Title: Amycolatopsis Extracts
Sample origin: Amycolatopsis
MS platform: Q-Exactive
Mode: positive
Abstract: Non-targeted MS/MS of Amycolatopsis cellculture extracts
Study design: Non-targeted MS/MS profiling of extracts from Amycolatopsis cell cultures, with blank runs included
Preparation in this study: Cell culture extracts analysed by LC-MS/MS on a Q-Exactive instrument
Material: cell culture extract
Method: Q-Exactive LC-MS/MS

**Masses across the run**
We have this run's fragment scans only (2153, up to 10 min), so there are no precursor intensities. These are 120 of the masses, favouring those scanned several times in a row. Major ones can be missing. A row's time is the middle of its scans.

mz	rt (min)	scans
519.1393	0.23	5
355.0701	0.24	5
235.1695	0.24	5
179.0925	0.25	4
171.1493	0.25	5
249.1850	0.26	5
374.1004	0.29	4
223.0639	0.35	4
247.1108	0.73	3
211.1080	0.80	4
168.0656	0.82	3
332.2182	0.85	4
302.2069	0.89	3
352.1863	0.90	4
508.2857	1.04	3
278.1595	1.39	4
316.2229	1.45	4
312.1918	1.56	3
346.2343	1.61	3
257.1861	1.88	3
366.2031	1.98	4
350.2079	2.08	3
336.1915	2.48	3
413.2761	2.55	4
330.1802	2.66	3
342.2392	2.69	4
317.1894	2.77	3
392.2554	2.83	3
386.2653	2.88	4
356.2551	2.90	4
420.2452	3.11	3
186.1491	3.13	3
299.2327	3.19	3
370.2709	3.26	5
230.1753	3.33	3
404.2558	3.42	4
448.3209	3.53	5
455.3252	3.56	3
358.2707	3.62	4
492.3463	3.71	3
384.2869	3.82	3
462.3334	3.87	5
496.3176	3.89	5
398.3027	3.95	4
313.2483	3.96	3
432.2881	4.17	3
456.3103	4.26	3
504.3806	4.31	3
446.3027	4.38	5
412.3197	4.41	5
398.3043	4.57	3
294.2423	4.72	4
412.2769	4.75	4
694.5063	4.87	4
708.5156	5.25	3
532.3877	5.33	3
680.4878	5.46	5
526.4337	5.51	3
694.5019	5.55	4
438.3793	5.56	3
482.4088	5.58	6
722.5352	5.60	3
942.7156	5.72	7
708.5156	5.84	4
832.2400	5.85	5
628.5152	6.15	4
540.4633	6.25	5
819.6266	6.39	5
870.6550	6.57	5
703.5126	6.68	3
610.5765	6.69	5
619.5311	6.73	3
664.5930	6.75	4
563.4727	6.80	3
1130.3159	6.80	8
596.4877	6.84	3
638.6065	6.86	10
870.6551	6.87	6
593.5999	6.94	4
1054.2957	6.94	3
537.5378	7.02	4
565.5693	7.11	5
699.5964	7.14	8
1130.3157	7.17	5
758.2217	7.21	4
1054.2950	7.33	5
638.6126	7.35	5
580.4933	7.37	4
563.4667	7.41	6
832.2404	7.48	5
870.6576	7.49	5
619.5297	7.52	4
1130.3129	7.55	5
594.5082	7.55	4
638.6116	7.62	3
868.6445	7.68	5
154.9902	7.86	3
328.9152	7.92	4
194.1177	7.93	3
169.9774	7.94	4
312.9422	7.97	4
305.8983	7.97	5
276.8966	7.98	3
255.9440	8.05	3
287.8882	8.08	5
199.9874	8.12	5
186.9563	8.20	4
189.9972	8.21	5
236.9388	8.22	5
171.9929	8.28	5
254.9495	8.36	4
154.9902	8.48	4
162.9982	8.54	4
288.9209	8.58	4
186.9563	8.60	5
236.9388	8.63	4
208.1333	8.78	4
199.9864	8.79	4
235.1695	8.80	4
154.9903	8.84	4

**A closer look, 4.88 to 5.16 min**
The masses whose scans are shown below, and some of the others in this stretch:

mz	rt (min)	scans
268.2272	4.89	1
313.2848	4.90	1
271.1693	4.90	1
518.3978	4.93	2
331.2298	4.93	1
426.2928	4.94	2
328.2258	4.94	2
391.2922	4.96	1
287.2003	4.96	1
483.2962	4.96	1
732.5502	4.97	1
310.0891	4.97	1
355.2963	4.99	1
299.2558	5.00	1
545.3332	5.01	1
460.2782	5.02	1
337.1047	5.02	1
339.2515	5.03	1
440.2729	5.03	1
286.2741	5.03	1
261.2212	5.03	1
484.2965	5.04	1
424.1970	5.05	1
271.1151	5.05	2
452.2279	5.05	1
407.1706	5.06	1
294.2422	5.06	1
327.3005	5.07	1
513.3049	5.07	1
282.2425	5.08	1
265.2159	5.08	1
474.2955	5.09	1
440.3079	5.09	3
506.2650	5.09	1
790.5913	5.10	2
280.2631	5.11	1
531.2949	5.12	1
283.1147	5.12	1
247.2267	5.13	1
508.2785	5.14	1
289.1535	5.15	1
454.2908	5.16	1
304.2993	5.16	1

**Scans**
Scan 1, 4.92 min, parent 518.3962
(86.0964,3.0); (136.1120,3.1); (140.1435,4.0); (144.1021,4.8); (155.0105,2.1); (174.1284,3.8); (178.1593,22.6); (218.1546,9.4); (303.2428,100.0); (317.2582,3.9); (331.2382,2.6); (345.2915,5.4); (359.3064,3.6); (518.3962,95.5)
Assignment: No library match. Candidate ion formulas, none certain: C30H52N3O4+ 0.46.

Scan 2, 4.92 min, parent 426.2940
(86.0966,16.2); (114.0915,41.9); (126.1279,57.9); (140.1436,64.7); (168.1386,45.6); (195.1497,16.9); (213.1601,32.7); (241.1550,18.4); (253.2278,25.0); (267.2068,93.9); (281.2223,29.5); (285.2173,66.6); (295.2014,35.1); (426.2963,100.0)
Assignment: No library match. Formula: undetermined. Low-mass fragments fit 168.1386 C10H18NO+, 140.1436 C9H18N+, 126.1279 C8H16N+, 114.0915 C6H12NO+, 86.0966 C5H12N+.

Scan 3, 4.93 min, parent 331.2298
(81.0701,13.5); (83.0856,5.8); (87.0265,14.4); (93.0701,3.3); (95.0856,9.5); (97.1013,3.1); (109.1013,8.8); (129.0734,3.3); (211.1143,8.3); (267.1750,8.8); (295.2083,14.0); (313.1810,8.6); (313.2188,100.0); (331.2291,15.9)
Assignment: Likely formula C18H34O3S ([M+H]+, ion C18H35O3S+).
Structure candidates for C18H34O3S [M+H]+, most likely first:
O=C(O)CCCCCCCC1CCC(CCCCCCO)S1 (in silico): 7%
8-[3-[(2R)-2-hydroxyoctyl]thiiran-2-yl]octanoic acid, CCCCCCC(O)CC1SC1CCCCCCCC(=O)O: 4%
not listed: 89%
Assigned peaks:
m/z 81.0701 C6H9+
m/z 83.0856 C6H11+
m/z 87.0265 C4H7S+
m/z 95.0856 C7H11+
m/z 109.1013 C8H13+
m/z 295.2083 C18H31OS+ (loss of 2 H2O)
m/z 313.2188 C18H33O2S+ (loss of H2O)
m/z 331.2291 C18H35O3S+ (precursor)

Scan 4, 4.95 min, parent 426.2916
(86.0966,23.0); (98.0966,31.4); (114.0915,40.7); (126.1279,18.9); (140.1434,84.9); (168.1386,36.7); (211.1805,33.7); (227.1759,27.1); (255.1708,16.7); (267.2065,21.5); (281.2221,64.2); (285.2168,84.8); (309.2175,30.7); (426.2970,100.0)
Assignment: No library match. Formula: undetermined. Low-mass fragments fit 168.1386 C10H18NO+, 140.1434 C9H18N+, 126.1279 C8H16N+, 114.0915 C6H12NO+, 98.0966 C6H12N+, 86.0966 C5H12N+.

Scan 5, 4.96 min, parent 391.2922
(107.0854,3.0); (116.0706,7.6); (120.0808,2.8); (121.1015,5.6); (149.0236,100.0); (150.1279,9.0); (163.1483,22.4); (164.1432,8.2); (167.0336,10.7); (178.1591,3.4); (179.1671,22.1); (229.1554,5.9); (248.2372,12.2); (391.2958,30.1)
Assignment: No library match. Formula: undetermined. Low-mass fragments fit 164.1432 C11H18N+, 163.1483 C12H19+, 150.1279 C10H16N+, 121.1015 C9H13+, 116.0706 C5H10NO2+.

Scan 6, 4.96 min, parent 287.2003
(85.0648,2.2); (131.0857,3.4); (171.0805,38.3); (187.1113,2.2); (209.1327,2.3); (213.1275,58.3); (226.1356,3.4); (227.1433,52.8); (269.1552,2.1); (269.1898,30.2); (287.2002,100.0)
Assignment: Ion formula C19H27O2+; adduct and structure open. Class: Prenol lipids.
Assigned peaks:
m/z 131.0857 C10H11+
m/z 171.0805 C12H11O+
m/z 213.1275 C15H17O+ (loss of C4H10O)
m/z 227.1433 C16H19O+ (loss of C3H8O)
m/z 269.1898 C19H25O+ (loss of H2O)
m/z 287.2002 C19H27O2+ (precursor)

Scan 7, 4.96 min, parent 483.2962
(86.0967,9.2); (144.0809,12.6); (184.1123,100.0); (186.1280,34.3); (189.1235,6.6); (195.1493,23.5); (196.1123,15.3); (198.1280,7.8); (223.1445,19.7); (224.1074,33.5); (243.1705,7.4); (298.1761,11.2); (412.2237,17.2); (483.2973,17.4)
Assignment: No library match. Candidate ion formulas, none certain: C27H39N4O4+ 0.08. Low-mass fragments fit 144.0809 C10H10N+, 86.0967 C5H12N+.

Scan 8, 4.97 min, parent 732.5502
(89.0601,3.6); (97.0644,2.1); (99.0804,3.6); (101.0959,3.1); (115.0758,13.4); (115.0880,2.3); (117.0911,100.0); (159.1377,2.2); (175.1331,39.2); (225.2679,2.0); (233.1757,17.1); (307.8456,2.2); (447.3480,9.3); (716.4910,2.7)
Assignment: [M+NH4]+ of C36H74O13, probably PPG (12), CC(O)COC(C)COC(C)COC(C)COC(C)COC(C)COC(C)COC(C)COC(C)COC(C)COC(C)COC(C)CO. Class: Organooxygen compounds.
Structure candidates for C36H74O13 [M+NH4]+, most likely first:
PPG (12), CC(O)COC(C)COC(C)COC(C)COC(C)COC(C)COC(C)COC(C)COC(C)COC(C)COC(C)COC(C)CO: 89%
not listed: 11%
Assigned peaks:
m/z 115.0758 C6H11O2+
m/z 117.0911 C6H13O2+
m/z 175.1331 C9H19O3+
m/z 233.1757 C12H25O4+

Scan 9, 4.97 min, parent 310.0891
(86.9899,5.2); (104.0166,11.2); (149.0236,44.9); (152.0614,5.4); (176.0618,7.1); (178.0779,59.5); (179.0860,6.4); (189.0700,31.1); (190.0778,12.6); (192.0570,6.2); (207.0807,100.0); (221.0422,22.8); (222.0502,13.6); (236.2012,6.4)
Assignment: Likely calcium adduct ion: CaC12H20N3O2S+.

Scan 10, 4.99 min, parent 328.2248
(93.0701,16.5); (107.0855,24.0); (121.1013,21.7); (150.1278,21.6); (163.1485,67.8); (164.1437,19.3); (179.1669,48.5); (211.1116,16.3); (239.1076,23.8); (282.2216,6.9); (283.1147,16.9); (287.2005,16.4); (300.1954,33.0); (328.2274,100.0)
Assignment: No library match. Formula: undetermined. Low-mass fragments fit 164.1437 C11H18N+, 163.1485 C12H19+, 150.1278 C10H16N+, 121.1013 C9H13+, 107.0855 C8H11+, 93.0701 C7H9+.

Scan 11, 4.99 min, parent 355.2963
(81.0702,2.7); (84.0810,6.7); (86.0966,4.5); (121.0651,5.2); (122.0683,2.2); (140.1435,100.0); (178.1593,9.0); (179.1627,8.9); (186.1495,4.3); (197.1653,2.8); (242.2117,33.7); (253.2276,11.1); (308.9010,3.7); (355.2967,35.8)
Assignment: Likely formula C20H38N2O3 ([M+H]+, ion C20H39N2O3+).
Structure candidates for C20H38N2O3 [M+H]+, most likely first:
CCCC1(CNC(C)C2CCOC2)CCN(C(=O)OC(C)(C)C)CC1: 11%
CCCC1(CNC2CCOCC2C)CCCN(C(=O)OC(C)(C)C)C1: 4%
not listed: 85%
Assigned peaks:
m/z 84.0810 C5H10N+
m/z 86.0966 C5H12N+
m/z 121.0651 C8H9O+
m/z 140.1435 C9H18N+
m/z 178.1593 C12H20N+
m/z 186.1495 C10H20NO2+
m/z 242.2117 C14H28NO2+
m/z 253.2276 C15H29N2O+
m/z 355.2967 C20H39N2O3+ (precursor)

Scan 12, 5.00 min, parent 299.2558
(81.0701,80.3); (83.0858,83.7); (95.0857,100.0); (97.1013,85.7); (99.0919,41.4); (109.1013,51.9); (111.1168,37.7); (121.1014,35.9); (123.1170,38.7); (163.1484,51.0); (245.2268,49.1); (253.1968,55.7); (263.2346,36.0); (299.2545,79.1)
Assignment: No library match. Formula: undetermined. Mass differences fit 2 H2O to 263.2346. Low-mass fragments fit 99.0919 C5H11N2+, 97.1013 C7H13+, 95.0857 C7H11+, 83.0858 C6H11+, 81.0701 C6H9+.

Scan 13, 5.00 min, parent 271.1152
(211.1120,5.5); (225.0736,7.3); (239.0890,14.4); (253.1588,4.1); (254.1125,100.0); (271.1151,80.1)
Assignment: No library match. Candidate ion formulas, none certain: C17H19OS+ 0.89. Assuming C17H19OS+: assigned ions: 239.0890 C16H15S+, 225.0736 C15H13S+, 211.1120 C15H15O+. Mass differences fit CH4O to 239.0890.

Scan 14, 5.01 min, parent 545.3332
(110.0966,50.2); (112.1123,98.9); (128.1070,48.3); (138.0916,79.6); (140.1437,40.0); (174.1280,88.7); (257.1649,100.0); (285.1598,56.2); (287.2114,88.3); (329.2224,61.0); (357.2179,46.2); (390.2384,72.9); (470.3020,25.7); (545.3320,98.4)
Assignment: Likely formula C29H44N4O6 ([M+H]+, ion C29H45N4O6+).
Assigned peaks:
m/z 110.0966 C7H12N+
m/z 112.1123 C7H14N+
m/z 128.1070 C7H14NO+
m/z 138.0916 C8H12NO+
m/z 140.1437 C9H18N+
m/z 174.1280 C12H16N+
m/z 257.1649 C16H21N2O+
m/z 285.1598 C17H21N2O2+
m/z 287.2114 C18H27N2O+
m/z 329.2224 C20H29N2O2+
m/z 357.2179 C21H29N2O3+
m/z 390.2384 C21H32N3O4+
m/z 470.3020 C27H40N3O4+ (loss of C2H5NO2)
m/z 545.3320 C29H45N4O6+ (precursor)

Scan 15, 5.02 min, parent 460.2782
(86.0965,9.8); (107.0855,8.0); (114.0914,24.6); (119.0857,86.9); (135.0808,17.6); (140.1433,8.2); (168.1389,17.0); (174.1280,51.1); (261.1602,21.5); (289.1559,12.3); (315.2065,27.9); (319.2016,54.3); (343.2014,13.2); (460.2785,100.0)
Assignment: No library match. Formula: undetermined. Low-mass fragments fit 174.1280 C12H16N+, 168.1389 C10H18NO+, 140.1433 C9H18N+, 135.0808 C9H11O+, 119.0857 C9H11+, 107.0855 C8H11+, 86.0965 C5H12N+.

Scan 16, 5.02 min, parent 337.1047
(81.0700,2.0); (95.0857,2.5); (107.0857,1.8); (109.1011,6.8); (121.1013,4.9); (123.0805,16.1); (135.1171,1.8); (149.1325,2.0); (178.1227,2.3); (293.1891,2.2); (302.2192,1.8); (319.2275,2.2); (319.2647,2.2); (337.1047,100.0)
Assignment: Likely formula C18H18O5 ([M+Na]+, ion C18H18NaO5+).
Assigned peaks:
m/z 81.0700 C6H9+
m/z 95.0857 C7H11+
m/z 107.0857 C8H11+
m/z 109.1011 C8H13+
m/z 121.1013 C9H13+
m/z 123.0805 C8H11O+
m/z 135.1171 C10H15+
m/z 337.1047 C18H18NaO5+ (precursor)

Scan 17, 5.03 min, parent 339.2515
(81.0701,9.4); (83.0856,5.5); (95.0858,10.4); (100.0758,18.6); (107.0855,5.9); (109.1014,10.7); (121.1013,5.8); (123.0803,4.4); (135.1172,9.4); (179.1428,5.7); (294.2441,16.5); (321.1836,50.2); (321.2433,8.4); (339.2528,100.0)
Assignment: Ion formula probably C18H36NaO4+. Another ion of the same compound would help confirm this.

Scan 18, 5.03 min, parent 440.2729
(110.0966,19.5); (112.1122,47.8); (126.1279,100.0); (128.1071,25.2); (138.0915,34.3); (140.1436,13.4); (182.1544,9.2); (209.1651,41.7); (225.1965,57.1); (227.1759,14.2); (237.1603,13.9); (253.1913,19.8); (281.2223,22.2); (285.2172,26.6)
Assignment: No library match. Formula: undetermined. Low-mass fragments fit 140.1436 C9H18N+, 138.0915 C8H12NO+, 128.1071 C7H14NO+, 126.1279 C8H16N+, 112.1122 C7H14N+, 110.0966 C7H12N+.

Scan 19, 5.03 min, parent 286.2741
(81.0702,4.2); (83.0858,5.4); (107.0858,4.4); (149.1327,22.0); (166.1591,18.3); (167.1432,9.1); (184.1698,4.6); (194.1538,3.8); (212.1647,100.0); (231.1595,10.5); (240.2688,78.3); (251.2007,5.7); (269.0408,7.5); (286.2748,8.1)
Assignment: Likely formula C17H35NO2 ([M+H]+, ion C17H36NO2+). Much of the strong signal is not assigned to this ion.

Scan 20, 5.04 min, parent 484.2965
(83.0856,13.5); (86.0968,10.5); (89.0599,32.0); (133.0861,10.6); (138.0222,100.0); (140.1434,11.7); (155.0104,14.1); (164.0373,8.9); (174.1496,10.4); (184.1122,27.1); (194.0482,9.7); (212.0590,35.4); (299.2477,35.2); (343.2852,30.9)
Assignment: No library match. Formula: undetermined. Low-mass fragments fit 174.1496 C9H20NO2+, 140.1434 C9H18N+, 133.0861 C6H13O3+, 89.0599 C4H9O2+, 86.0968 C5H12N+, 83.0856 C6H11+.

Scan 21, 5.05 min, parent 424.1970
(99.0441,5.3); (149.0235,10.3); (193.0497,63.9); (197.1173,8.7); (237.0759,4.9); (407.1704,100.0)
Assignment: Likely formula C21H26O8 ([M+NH4]+, ion C21H30NO8+). Class: Carboxylic acids and derivatives.
Assigned peaks:
m/z 99.0441 C5H7O2+
m/z 149.0235 C8H5O3+
m/z 193.0497 C10H9O4+
m/z 197.1173 C11H17O3+
m/z 237.0759 C12H13O5+
m/z 407.1704 C21H27O8+ (loss of NH3)

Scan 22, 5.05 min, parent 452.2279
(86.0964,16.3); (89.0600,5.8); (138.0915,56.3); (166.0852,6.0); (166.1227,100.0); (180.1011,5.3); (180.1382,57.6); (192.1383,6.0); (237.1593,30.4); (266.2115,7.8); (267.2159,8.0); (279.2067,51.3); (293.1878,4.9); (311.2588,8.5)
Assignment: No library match. Formula: undetermined. Low-mass fragments fit 138.0915 C8H12NO+, 89.0600 C4H9O2+, 86.0964 C5H12N+.

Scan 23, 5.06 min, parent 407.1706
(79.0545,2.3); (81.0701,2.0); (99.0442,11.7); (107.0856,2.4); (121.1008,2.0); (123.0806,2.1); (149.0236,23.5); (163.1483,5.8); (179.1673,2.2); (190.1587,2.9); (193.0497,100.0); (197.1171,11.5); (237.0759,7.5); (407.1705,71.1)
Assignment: Appears at about the same time as scan 21, and the two masses fit one molecule, C21H26O8, as [M+NH4]+ there and [M+H]+ here. So this ion is probably C21H27O8+.
Assigned peaks:
m/z 99.0442 C5H7O2+
m/z 149.0236 C8H5O3+
m/z 163.1483 C12H19+
m/z 193.0497 C10H9O4+
m/z 197.1171 C11H17O3+
m/z 237.0759 C12H13O5+
m/z 407.1705 C21H27O8+ (precursor)

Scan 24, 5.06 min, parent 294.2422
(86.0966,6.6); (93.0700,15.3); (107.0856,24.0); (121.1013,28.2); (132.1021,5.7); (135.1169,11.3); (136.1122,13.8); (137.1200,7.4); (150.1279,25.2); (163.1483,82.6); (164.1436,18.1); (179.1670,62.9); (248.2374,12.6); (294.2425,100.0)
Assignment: Ion formula C18H32NO2+; adduct and structure open.
Assigned peaks:
m/z 86.0966 C5H12N+
m/z 93.0700 C7H9+
m/z 107.0856 C8H11+
m/z 121.1013 C9H13+
m/z 132.1021 C6H14NO2+
m/z 135.1169 C10H15+
m/z 136.1122 C9H14N+
m/z 150.1279 C10H16N+
m/z 163.1483 C12H19+
m/z 164.1436 C11H18N+
m/z 248.2374 C17H30N+ (loss of CH2O2)
m/z 294.2425 C18H32NO2+ (precursor)

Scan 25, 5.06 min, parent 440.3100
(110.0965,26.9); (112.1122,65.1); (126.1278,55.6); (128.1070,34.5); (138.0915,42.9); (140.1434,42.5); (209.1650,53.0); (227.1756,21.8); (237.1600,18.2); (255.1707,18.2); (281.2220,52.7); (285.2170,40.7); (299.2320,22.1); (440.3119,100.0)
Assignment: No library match. Formula: undetermined. Low-mass fragments fit 140.1434 C9H18N+, 138.0915 C8H12NO+, 126.1278 C8H16N+, 112.1122 C7H14N+, 110.0965 C7H12N+.

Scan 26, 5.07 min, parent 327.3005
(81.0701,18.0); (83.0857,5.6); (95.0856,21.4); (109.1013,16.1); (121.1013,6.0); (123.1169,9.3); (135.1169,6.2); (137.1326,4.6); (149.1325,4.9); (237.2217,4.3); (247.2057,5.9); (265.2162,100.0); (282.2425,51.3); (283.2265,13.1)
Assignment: Ion formula probably C19H39N2O2+. Another ion of the same compound would help confirm this. Much of the strong signal is not assigned to this ion.

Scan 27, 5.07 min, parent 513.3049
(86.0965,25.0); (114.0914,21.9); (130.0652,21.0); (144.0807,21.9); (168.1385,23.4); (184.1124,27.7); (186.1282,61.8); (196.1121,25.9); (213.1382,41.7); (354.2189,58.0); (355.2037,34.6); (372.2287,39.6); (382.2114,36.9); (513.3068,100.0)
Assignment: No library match. Formula: undetermined. Low-mass fragments fit 168.1385 C10H18NO+, 144.0807 C10H10N+, 130.0652 C9H8N+, 114.0914 C6H12NO+, 86.0965 C5H12N+.

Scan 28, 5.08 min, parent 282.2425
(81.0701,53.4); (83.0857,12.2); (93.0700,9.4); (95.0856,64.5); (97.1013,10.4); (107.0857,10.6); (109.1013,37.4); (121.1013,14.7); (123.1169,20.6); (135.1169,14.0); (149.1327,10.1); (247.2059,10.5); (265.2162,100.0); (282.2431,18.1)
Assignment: Ion formula C17H32NO2+; adduct and structure open.
Assigned peaks:
m/z 81.0701 C6H9+
m/z 83.0857 C6H11+
m/z 93.0700 C7H9+
m/z 95.0856 C7H11+
m/z 97.1013 C7H13+
m/z 107.0857 C8H11+
m/z 109.1013 C8H13+
m/z 121.1013 C9H13+
m/z 123.1169 C9H15+
m/z 135.1169 C10H15+
m/z 149.1327 C11H17+
m/z 247.2059 C17H27O+ (loss of H2O + NH3)
m/z 265.2162 C17H29O2+ (loss of NH3)
m/z 282.2431 C17H32NO2+ (precursor)

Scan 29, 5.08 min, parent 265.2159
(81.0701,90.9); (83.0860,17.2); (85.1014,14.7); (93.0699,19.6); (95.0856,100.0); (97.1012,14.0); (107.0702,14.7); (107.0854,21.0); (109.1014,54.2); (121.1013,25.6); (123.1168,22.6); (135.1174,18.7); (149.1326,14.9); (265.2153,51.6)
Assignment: Ion formula C17H29O2+; adduct and structure open.
Assigned peaks:
m/z 81.0701 C6H9+
m/z 83.0860 C6H11+
m/z 85.1014 C6H13+
m/z 93.0699 C7H9+
m/z 95.0856 C7H11+
m/z 97.1012 C7H13+
m/z 107.0854 C8H11+
m/z 109.1014 C8H13+
m/z 121.1013 C9H13+
m/z 123.1168 C9H15+
m/z 135.1174 C10H15+
m/z 149.1326 C11H17+
m/z 265.2153 C17H29O2+ (precursor)

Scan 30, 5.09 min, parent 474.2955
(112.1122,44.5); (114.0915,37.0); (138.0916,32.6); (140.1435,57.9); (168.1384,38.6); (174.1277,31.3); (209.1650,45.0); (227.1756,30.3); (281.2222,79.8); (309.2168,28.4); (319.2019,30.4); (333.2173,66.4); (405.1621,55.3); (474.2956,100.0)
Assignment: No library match. Candidate ion formulas, none certain: C26H40N3O5+ 0.09. Low-mass fragments fit 174.1277 C12H16N+, 140.1435 C9H18N+, 138.0916 C8H12NO+, 114.0915 C6H12NO+, 112.1122 C7H14N+.

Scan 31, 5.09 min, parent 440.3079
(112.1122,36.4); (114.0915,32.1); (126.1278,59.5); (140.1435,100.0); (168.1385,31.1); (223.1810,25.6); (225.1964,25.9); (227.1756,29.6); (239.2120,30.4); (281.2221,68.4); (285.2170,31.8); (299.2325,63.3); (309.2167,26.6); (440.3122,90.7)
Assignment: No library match. Formula: undetermined. Low-mass fragments fit 168.1385 C10H18NO+, 140.1435 C9H18N+, 126.1278 C8H16N+, 114.0915 C6H12NO+, 112.1122 C7H14N+.

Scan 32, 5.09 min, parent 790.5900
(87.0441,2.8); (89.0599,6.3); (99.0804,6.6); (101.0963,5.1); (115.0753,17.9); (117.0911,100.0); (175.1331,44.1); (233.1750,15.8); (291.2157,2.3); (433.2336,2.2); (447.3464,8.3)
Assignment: [M+NH4]+ of C39H80O14, probably CC(O)COC(C)COC(C)COC(C)COC(C)COC(C)COC(C)COC(C)COC(C)COC(C)COC(C)COC(C)COC(C)CO.
Structure candidates for C39H80O14 [M+NH4]+, most likely first:
CC(O)COC(C)COC(C)COC(C)COC(C)COC(C)COC(C)COC(C)COC(C)COC(C)COC(C)COC(C)COC(C)CO: 76%
not listed: 24%
Assigned peaks:
m/z 89.0599 C4H9O2+ (piece *COC(C)CO)
m/z 99.0804 C6H11O+
m/z 101.0963 C6H13O+
m/z 115.0753 C6H11O2+
m/z 117.0911 C6H13O2+
m/z 175.1331 C9H19O3+
m/z 233.1750 C12H25O4+

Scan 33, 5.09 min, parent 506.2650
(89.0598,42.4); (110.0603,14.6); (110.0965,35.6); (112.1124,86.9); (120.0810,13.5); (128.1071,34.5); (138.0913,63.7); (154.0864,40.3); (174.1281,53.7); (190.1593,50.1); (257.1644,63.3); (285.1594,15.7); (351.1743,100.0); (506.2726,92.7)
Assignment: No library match. Candidate ion formulas, none certain: C29H36N3O5+ 0.31. Low-mass fragments fit 174.1281 C12H16N+, 154.0864 C8H12NO2+, 128.1071 C7H14NO+, 120.0810 C8H10N+, 112.1124 C7H14N+, 110.0965 C7H12N+, 110.0603 C6H8NO+, 89.0598 C4H9O2+.

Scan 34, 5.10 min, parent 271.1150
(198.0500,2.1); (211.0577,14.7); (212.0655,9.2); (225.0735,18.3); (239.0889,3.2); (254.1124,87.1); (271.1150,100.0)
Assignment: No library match. Candidate ion formulas, none certain: C17H19OS+ 0.72; C11H20NaO6+ 0.11. Assuming C17H19OS+: fragment formulas: 225.0735 C15H13S+, 211.0577 C14H11S+. Mass differences fit C2H6O to 225.0735.

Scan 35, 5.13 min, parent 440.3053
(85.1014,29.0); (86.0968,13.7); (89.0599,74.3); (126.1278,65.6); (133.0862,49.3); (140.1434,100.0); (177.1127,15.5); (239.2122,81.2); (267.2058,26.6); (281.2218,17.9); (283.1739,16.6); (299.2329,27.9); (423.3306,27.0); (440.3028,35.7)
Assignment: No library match. Formula: undetermined. Low-mass fragments fit 140.1434 C9H18N+, 133.0862 C6H13O3+, 126.1278 C8H16N+, 89.0599 C4H9O2+, 86.0968 C5H12N+, 85.1014 C6H13+.

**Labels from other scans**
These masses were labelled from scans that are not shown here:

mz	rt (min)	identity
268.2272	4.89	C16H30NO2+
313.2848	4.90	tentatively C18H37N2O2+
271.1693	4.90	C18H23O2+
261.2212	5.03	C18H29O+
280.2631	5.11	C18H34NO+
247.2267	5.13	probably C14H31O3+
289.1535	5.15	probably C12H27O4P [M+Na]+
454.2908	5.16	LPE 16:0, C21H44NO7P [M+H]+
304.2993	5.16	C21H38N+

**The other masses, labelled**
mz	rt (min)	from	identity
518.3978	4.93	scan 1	unassigned
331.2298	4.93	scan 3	probably C18H34O3S [M+H]+
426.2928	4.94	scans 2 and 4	unassigned
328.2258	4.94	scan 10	unassigned
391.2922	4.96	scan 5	unassigned
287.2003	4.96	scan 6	C19H27O2+
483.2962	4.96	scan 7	unassigned
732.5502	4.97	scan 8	likely PPG (12), C36H74O13 [M+NH4]+, usually a lab contaminant
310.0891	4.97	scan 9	probably a calcium adduct ion
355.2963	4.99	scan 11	probably C20H38N2O3 [M+H]+
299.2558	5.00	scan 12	unassigned
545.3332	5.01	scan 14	probably C29H44N4O6 [M+H]+
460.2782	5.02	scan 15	unassigned
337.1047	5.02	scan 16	probably C18H18O5 [M+Na]+
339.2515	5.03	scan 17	tentatively C18H36NaO4+
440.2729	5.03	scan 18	unassigned
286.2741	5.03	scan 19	probably C17H35NO2 [M+H]+ (the spectrum may be mixed)
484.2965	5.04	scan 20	unassigned
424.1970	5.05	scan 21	probably C21H26O8 [M+NH4]+
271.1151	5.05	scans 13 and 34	unassigned
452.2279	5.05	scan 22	unassigned
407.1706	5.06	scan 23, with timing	probably [M+H]+ of the molecule that gives 424.1970 (C21H26O8)
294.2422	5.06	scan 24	C18H32NO2+
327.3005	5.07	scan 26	tentatively C19H39N2O2+ (the spectrum may be mixed)
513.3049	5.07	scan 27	unassigned
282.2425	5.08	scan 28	C17H32NO2+
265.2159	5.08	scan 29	C17H29O2+
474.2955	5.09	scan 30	unassigned
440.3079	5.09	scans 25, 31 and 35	unassigned
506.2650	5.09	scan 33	unassigned
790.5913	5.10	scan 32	likely CC(O)COC(C)COC(C)COC(C)COC(C)COC(C)COC(C)COC(C)COC(C)COC(C)COC(C)COC(C)COC(C)CO, C39H80O14 [M+NH4]+, usually a lab contaminant
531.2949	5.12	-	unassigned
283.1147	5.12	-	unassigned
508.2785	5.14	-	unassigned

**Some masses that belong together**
- At 5.05 min, 2 masses probably come from one molecule, C21H26O8: 424.1970 [M+NH4]+ and 407.1706 [M+H]+.